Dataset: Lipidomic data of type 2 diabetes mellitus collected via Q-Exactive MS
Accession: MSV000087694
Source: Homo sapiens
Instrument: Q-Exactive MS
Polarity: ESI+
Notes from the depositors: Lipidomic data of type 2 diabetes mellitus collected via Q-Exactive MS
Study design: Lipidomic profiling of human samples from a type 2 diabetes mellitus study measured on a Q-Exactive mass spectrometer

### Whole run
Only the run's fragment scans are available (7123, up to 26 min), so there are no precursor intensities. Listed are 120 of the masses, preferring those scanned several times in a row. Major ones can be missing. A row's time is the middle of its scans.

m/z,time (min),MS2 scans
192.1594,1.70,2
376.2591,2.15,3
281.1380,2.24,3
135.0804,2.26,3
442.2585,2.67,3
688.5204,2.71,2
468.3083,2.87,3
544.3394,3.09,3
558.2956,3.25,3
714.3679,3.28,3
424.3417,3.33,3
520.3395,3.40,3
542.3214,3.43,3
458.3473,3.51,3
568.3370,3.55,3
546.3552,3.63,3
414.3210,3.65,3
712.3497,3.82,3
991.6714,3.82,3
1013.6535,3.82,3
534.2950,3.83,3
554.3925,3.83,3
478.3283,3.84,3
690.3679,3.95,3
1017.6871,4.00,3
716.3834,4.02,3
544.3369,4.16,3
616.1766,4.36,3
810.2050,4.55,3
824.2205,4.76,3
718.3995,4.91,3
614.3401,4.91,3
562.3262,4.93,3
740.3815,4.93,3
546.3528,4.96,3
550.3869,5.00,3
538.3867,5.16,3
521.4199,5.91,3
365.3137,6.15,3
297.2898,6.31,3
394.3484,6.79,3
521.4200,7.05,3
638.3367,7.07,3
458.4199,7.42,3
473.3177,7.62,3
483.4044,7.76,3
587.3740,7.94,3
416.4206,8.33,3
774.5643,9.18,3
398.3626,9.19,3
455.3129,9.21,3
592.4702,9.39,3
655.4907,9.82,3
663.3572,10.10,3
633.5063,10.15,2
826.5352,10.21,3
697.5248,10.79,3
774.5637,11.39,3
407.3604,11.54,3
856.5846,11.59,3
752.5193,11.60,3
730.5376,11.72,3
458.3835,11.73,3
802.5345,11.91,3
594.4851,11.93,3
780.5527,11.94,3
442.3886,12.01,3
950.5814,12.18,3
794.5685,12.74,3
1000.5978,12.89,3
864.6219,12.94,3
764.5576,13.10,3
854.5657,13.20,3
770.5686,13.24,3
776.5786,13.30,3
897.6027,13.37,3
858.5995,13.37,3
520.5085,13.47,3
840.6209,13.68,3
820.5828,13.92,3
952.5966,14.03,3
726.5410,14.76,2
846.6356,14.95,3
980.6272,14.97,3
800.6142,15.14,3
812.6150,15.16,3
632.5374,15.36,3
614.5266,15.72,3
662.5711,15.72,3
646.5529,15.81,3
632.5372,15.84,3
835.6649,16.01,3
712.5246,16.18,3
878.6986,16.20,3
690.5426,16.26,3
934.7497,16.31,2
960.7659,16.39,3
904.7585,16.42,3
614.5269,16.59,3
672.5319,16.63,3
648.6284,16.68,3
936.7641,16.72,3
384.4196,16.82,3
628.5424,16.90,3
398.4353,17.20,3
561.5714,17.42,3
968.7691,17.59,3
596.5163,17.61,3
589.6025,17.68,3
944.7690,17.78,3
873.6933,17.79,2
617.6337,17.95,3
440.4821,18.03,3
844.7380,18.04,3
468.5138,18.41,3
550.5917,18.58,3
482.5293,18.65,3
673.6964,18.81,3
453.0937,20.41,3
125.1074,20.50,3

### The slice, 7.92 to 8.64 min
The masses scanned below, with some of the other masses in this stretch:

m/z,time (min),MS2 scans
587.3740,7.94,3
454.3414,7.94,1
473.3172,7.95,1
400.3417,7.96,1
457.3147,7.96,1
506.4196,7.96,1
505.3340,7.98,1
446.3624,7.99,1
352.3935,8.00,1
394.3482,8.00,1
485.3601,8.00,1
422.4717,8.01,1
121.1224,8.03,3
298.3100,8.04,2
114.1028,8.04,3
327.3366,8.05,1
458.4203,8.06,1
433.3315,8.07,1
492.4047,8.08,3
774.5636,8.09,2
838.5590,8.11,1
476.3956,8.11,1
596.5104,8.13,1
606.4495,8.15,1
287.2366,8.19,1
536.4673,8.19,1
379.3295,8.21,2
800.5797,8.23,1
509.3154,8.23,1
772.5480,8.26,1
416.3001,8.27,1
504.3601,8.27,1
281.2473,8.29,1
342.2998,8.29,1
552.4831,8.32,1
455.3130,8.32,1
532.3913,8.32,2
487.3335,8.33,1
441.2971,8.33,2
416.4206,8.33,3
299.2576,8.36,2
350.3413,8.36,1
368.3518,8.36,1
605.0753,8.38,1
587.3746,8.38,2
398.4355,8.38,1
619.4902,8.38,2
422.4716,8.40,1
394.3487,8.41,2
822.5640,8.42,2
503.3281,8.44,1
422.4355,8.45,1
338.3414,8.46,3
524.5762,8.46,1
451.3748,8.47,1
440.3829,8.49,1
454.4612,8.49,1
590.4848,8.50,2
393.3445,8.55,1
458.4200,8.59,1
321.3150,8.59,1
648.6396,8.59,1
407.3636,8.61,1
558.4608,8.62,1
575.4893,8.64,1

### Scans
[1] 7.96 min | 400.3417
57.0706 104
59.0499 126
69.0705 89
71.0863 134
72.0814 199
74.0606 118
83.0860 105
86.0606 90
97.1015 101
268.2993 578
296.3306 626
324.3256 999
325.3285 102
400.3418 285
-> Ion formula C23H46NO4+; adduct and structure open.

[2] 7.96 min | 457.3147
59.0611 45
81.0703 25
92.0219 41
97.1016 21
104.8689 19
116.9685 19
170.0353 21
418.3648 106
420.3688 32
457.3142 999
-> Small ions: 97.1016 C7H13+, 81.0703 C6H9+.

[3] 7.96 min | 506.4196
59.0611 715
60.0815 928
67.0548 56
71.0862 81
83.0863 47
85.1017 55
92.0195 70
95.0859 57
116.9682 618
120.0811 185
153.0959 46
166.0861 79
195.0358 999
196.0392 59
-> Small ions: 120.0811 C8H10N+, 95.0859 C7H11+, 85.1017 C6H13+, 71.0862 C5H11+, 67.0548 C5H7+.

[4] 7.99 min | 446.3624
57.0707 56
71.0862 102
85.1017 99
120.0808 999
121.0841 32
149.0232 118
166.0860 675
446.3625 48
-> [M+H]+ of C28H47NO3; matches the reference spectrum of CCCCCCCCCCCCCCCCCCC(=O)NC(Cc1ccccc1)C(=O)O. Branching and double-bond position are not determined by this spectrum.
Annotated peaks:
- 120.0808 C8H10N+
- 166.0860 C9H12NO2+
- 446.3625 precursor

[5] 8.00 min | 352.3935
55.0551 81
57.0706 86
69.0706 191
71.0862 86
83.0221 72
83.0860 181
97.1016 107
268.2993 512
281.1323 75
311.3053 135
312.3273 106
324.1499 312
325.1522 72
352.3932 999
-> Ion C24H50N+, likely [M+H]+ of C24H49N; structure open.

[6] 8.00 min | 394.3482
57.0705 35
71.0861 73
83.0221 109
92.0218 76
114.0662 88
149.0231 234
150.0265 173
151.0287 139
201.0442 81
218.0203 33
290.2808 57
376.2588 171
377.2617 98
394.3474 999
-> Small ions: 114.0662 C4H8N3O+, 71.0861 C5H11+, 57.0705 C4H9+.

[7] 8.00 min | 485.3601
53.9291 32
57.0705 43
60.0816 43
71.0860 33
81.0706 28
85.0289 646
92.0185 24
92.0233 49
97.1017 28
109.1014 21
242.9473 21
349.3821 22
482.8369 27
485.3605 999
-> Small ions: 85.0289 C4H5O2+, 71.0860 C5H11+, 57.0705 C4H9+. Tentative formulas, best first: C29H50NaO4+ 0.19.

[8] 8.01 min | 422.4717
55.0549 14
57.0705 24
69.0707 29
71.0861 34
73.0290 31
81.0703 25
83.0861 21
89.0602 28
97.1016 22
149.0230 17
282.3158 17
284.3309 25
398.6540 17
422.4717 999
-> Ion formula C29H60N+; adduct and structure open. Confidence 0.90.
Chance of each structure for C29H59N [M+H]+:
- 0.19 CCCCCCCCC1CC1CCCCCCCC(CCCCCCCC)N(C)C
- 0.07 N-methyl-1-(2-octylcyclopropyl)heptadecan-8-amine, CCCCCCCCCC(CCCCCCCC1CC1CCCCCCCC)NC
- 0.05 N,N-dimethyl-2-[(2R)-2-octylcyclopropyl]hexadecan-8-amine, CCCCCCCCC1CC1C(C)CCCCCC(CCCCCCCC)N(C)C
- 0.05 16-methyl-1-[(1S,2R)-2-octylcyclopropyl]heptadecan-9-amine, CCCCCCCCC1CC1CCCCCCCCC(N)CCCCCCC(C)C
- 0.64 none of these
Annotated peaks:
- 55.0549 C4H7+
- 57.0705 C4H9+
- 69.0707 C5H9+
- 71.0861 C5H11+
- 81.0703 C6H9+
- 83.0861 C6H11+
- 97.1016 C7H13+
- 282.3158 C19H40N+
- 284.3309 C19H42N+
- 422.4717 precursor

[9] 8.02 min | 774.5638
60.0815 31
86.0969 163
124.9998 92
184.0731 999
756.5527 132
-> Ion C42H81NO9P+, likely [M+H]+ of C42H80NO9P; structure open. Confidence 0.86.
Annotated peaks:
- 86.0969 C5H12N+
- 124.9998 C2H6O4P+
- 184.0731 C5H15NO4P+

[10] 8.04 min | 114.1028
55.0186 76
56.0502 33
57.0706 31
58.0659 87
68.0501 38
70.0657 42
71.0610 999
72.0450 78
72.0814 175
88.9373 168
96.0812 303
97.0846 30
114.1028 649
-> Ion C5H12N3+, likely [M+H]+ of C5H11N3; structure open. Confidence 0.73.
Annotated peaks:
- 58.0659 C3H8N+
- 70.0657 C4H8N+
- 71.0610 C3H7N2+
- 72.0814 C4H10N+
- 114.1028 precursor

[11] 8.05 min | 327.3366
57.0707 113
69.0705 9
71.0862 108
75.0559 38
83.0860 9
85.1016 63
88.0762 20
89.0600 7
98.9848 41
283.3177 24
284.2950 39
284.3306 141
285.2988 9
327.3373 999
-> Ion C20H43N2O+, likely [M+H]+ of C20H42N2O; structure open. Confidence 0.97. Likely class: Organic carbonic acids and derivatives.
Chance of each structure for C20H42N2O [M+H]+:
- 0.08 1-methyl-1-octadecylurea, CCCCCCCCCCCCCCCCCCN(C)C(N)=O
- 0.03 nonadecylurea, CCCCCCCCCCCCCCCCCCCNC(N)=O
- 0.89 none of these
Annotated peaks:
- 57.0707 C4H9+
- 69.0705 C5H9+
- 71.0862 C5H11+
- 75.0559 C2H7N2O+
- 83.0860 C6H11+
- 85.1016 C6H13+
- 88.0762 C4H10NO+
- 284.2950 C18H38NO+
- 327.3373 precursor

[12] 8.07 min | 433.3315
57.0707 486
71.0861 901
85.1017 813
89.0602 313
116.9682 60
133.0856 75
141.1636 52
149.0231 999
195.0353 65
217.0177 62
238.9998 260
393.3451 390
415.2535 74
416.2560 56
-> Ion C27H45O4+, likely [M+H]+ of C27H44O4; structure open. Confidence 0.87.
Chance of each structure for C27H44O4 [M+H]+:
- 0.14 CC(C)CCCCCCCOC(=O)c1ccccc1C(=O)OCCCCCCC(C)C
- 0.09 2-O-decyl 1-O-nonyl benzene-1,2-dicarboxylate, CCCCCCCCCCOC(=O)c1ccccc1C(=O)OCCCCCCCCC
- 0.77 none of these
Annotated peaks:
- 57.0707 C4H9+
- 71.0861 C5H11+
- 85.1017 C6H13+
- 141.1636 C10H21+
- 149.0231 C8H5O3+

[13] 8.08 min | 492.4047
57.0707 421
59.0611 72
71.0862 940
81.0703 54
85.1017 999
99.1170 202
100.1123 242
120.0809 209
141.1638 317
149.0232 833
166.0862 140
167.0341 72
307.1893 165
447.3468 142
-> Ion formula probably C30H54NO4+. Confidence 0.82. Likely class: Benzene and substituted derivatives.
Annotated peaks:
- 57.0707 C4H9+
- 71.0862 C5H11+
- 81.0703 C6H9+
- 85.1017 C6H13+
- 99.1170 C7H15+
- 141.1638 C10H21+
- 149.0232 C8H5O3+
- 166.0862 C9H12NO2+
- 167.0341 C8H7O4+
- 447.3468 C28H47O4+

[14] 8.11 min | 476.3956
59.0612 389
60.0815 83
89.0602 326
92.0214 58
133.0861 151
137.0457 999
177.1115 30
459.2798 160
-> Small ions: 137.0457 C5H5N4O+, 133.0861 C6H13O3+, 89.0602 C4H9O2+, 60.0815 C3H10N+.

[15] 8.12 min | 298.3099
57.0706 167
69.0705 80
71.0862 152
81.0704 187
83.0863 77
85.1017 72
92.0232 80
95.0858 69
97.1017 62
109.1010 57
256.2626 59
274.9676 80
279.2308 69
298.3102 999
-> Ion formula C19H40NO+; adduct and structure open. Confidence 1.00.
Annotated peaks:
- 57.0706 C4H9+
- 69.0705 C5H9+
- 71.0862 C5H11+
- 81.0704 C6H9+
- 83.0863 C6H11+
- 85.1017 C6H13+
- 95.0858 C7H11+
- 97.1017 C7H13+
- 109.1010 C8H13+
- 298.3102 precursor

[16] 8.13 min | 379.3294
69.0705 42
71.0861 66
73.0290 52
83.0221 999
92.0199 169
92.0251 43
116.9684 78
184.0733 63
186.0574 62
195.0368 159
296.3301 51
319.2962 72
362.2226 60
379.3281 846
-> Small ions: 73.0290 C3H5O2+, 71.0861 C5H11+.

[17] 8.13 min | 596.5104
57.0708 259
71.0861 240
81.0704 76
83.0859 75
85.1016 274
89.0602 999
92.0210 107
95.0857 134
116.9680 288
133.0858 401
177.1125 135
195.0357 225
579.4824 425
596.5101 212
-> Tentatively CCCCCCCCCCCCCCCCCCOCCOCCOCCOCCOCCOCCOCCO or a related isomer (C32H66O8, [M+NH4]+). Confidence 0.63.
Annotated peaks:
- 57.0708 C4H9+
- 71.0861 C5H11+
- 81.0704 C6H9+
- 83.0859 C6H11+
- 85.1016 C6H13+
- 95.0857 C7H11+
- 596.5101 precursor

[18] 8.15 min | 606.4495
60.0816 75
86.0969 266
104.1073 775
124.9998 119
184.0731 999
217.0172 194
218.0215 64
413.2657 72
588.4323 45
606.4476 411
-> Lipid: LPC 24:1 (C32H64NO7P, [M+H]+).
Annotated peaks:
- 60.0816 C3H10N+
- 86.0969 C5H12N+
- 104.1073 C5H14NO+
- 124.9998 C2H6O4P+
- 184.0731 C5H15NO4P+
- 606.4476 precursor

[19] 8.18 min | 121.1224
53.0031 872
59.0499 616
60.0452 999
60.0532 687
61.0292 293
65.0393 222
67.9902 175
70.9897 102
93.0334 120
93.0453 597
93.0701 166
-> Unassigned.

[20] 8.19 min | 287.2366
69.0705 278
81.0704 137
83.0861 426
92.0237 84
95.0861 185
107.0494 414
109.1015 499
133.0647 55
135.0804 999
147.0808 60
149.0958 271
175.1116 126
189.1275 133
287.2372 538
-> Ion formula C20H31O+; adduct and structure open. Confidence 1.00.
Annotated peaks:
- 69.0705 C5H9+
- 81.0704 C6H9+
- 83.0861 C6H11+
- 95.0861 C7H11+
- 107.0494 C7H7O+
- 109.1015 C8H13+
- 133.0647 C9H9O+
- 135.0804 C9H11O+
- 147.0808 C10H11O+
- 149.0958 C10H13O+
- 175.1116 C12H15O+
- 189.1275 C13H17O+
- 287.2372 precursor

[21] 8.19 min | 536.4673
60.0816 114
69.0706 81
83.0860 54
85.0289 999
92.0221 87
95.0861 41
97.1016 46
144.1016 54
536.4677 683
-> [M+H]+ of CAR 26:2, C33H61NO4. Confidence 0.97.
Annotated peaks:
- 60.0816 C3H10N+
- 69.0706 C5H9+
- 83.0860 C6H11+
- 85.0289 C4H5O2+
- 95.0861 C7H11+
- 97.1016 C7H13+
- 144.1016 C7H14NO2+
- 536.4677 precursor

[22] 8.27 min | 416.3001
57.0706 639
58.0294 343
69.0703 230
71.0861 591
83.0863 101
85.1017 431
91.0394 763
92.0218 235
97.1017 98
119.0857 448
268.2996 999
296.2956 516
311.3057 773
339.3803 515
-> Ion formula C22H42NO6+; adduct and structure open. Confidence 0.92.
Annotated peaks:
- 57.0706 C4H9+
- 58.0294 C2H4NO+
- 69.0703 C5H9+
- 71.0861 C5H11+
- 83.0863 C6H11+
- 85.1017 C6H13+
- 91.0394 C3H7O3+
- 97.1017 C7H13+
- 119.0857 C9H11+
- 268.2996 C18H38N+
- 296.2956 C19H38NO+

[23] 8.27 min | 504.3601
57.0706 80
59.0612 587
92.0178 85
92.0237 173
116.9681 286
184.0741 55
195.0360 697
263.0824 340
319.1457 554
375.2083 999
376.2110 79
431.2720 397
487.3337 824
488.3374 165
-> Ion formula C30H51NO3P+; adduct and structure open. Another ion of the same compound would help confirm this. Confidence 0.93.
Annotated peaks:
- 57.0706 C4H9+
- 319.1457 C18H24O3P+
- 375.2083 C22H32O3P+
- 431.2720 C26H40O3P+
- 487.3337 C30H48O3P+

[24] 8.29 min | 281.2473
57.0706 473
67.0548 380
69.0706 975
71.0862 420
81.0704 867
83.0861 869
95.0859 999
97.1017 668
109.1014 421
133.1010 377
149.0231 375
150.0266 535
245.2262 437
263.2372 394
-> Ion formula C18H33O2+; adduct and structure open. Confidence 1.00.
Annotated peaks:
- 57.0706 C4H9+
- 67.0548 C5H7+
- 69.0706 C5H9+
- 71.0862 C5H11+
- 81.0704 C6H9+
- 83.0861 C6H11+
- 95.0859 C7H11+
- 97.1017 C7H13+
- 109.1014 C8H13+
- 133.1010 C10H13+
- 245.2262 C18H29+
- 263.2372 C18H31O+

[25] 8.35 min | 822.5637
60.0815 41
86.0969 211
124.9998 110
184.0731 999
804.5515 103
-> Ion C46H81NO9P+, likely [M+H]+ of C46H80NO9P; structure open. Confidence 0.91. Likely class: Glycerophospholipids.
Annotated peaks:
- 60.0815 C3H10N+
- 86.0969 C5H12N+
- 124.9998 C2H6O4P+
- 184.0731 C5H15NO4P+

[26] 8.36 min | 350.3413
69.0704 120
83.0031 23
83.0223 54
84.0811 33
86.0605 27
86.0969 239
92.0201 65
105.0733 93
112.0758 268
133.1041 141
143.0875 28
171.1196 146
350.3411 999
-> Ion formula C23H44NO+; adduct and structure open. Another ion of the same compound would help confirm this. Confidence 0.98.
Annotated peaks:
- 69.0704 C5H9+
- 84.0811 C5H10N+
- 86.0605 C4H8NO+
- 86.0969 C5H12N+
- 112.0758 C6H10NO+
- 350.3411 precursor

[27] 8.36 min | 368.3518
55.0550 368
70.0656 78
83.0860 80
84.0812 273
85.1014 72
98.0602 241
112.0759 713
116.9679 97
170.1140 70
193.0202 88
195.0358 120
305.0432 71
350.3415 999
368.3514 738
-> Ion formula C23H46NO2+; adduct and structure open. Confidence 1.00.
Annotated peaks:
- 55.0550 C4H7+
- 70.0656 C4H8N+
- 83.0860 C6H11+
- 84.0812 C5H10N+
- 85.1014 C6H13+
- 98.0602 C5H8NO+
- 112.0759 C6H10NO+
- 350.3415 C23H44NO+
- 368.3514 precursor

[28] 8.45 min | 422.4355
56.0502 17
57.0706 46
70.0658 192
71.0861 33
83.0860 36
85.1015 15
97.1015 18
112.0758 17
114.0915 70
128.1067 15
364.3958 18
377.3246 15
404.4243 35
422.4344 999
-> Ion formula probably C28H56NO+. Confidence 0.70.
Chance of each structure for C28H57NO2 [M+H-H2O]+:
- 0.13 CCCCCCCCCCCCCCCCCCCCCCNCCCCCC(=O)O (in silico)
- 0.04 2-(docosylamino)-3-methylpentanoic acid, CCCCCCCCCCCCCCCCCCCCCCNC(C(=O)O)C(C)CC
- 0.83 none of these
Annotated peaks:
- 56.0502 C3H6N+
- 57.0706 C4H9+
- 70.0658 C4H8N+
- 71.0861 C5H11+
- 83.0860 C6H11+
- 85.1015 C6H13+
- 97.1015 C7H13+
- 112.0758 C6H10NO+
- 114.0915 C6H12NO+
- 128.1067 C7H14NO+
- 364.3958 C25H50N+
- 422.4344 precursor

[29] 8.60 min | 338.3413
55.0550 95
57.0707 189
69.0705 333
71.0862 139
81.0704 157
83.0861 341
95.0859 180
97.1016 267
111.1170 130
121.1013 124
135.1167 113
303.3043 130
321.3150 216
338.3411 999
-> Ion formula C22H44NO+; adduct and structure open. Possibly formed in the source. Confidence 1.00.
Annotated peaks:
- 55.0550 C4H7+
- 57.0707 C4H9+
- 69.0705 C5H9+
- 71.0862 C5H11+
- 81.0704 C6H9+
- 83.0861 C6H11+
- 95.0859 C7H11+
- 97.1016 C7H13+
- 111.1170 C8H15+
- 121.1013 C9H13+
- 135.1167 C10H15+
- 321.3150 C22H41O+
- 338.3411 precursor

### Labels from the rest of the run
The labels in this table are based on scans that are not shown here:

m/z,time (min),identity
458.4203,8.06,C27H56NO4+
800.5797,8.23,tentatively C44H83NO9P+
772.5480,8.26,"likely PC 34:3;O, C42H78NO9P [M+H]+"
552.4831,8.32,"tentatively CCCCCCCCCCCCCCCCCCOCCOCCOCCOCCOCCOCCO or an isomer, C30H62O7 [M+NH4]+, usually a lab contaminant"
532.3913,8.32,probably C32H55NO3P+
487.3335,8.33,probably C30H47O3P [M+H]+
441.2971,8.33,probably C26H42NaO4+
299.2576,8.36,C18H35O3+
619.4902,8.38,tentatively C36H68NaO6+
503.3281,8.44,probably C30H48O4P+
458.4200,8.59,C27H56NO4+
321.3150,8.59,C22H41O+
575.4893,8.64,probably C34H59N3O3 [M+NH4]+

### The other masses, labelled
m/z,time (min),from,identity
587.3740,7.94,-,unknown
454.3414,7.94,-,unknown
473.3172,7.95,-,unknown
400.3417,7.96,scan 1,probably C23H46NO4+
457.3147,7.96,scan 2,unknown
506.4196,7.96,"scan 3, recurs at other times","unknown (perhaps background, or a peak's tail)"
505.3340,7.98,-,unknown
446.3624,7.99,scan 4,"putatively CCCCCCCCCCCCCCCCCCC(=O)NC(Cc1ccccc1)C(=O)O or an isomer, C28H47NO3 [M+H]+"
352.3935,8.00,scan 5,probably C24H49N [M+H]+
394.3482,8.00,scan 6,unknown
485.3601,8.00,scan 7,unknown
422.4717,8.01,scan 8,C29H60N+
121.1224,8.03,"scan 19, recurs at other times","unknown (perhaps background, or a peak's tail)"
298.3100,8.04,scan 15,C19H40NO+
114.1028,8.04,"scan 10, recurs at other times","probably C5H11N3 [M+H]+ (perhaps background, or a peak's tail)"
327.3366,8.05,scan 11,probably C20H42N2O [M+H]+
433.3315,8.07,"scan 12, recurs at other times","probably C27H44O4 [M+H]+ (perhaps background, or a peak's tail)"
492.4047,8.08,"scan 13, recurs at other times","tentatively C30H54NO4+ (perhaps background, or a peak's tail)"
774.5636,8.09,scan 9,probably C42H80NO9P [M+H]+
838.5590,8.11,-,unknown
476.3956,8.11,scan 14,unknown
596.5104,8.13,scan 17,"tentatively CCCCCCCCCCCCCCCCCCOCCOCCOCCOCCOCCOCCOCCO or an isomer, C32H66O8 [M+NH4]+, usually a lab contaminant"
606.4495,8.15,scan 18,"LPC 24:1, C32H64NO7P [M+H]+"
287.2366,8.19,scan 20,C20H31O+
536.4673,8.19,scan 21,"CAR 26:2, C33H61NO4 [M+H]+"
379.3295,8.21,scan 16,unknown
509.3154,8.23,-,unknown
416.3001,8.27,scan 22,C22H42NO6+
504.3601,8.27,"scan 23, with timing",probably [M+NH4]+ of the molecule that gives 487.3335 (C30H47O3P)
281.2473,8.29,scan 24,C18H33O2+
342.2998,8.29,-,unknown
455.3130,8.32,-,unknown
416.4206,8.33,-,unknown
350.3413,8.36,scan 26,probably C23H44NO+
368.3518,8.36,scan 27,C23H46NO2+
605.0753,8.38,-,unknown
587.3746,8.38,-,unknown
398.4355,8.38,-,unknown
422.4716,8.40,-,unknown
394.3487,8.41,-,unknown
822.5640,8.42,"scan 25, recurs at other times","probably C46H80NO9P [M+H]+ (perhaps background, or a peak's tail)"
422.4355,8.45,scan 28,tentatively C28H56NO+
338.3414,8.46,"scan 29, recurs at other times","C22H44NO+ (perhaps background, or a peak's tail)"
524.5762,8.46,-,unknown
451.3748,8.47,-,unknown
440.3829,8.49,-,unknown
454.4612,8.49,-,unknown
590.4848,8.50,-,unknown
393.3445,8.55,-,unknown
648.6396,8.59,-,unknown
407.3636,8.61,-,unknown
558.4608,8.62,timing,probably [M+H]+ of the molecule that gives 575.4893 (C34H59N3O3)

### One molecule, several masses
- At 8.33 min, 2 masses probably come from one molecule, C30H47O3P: 487.3335 [M+H]+ and 504.3601 [M+NH4]+.
- At 8.64 min, 2 masses probably come from one molecule, C34H59N3O3: 575.4893 [M+NH4]+ and 558.4608 [M+H]+.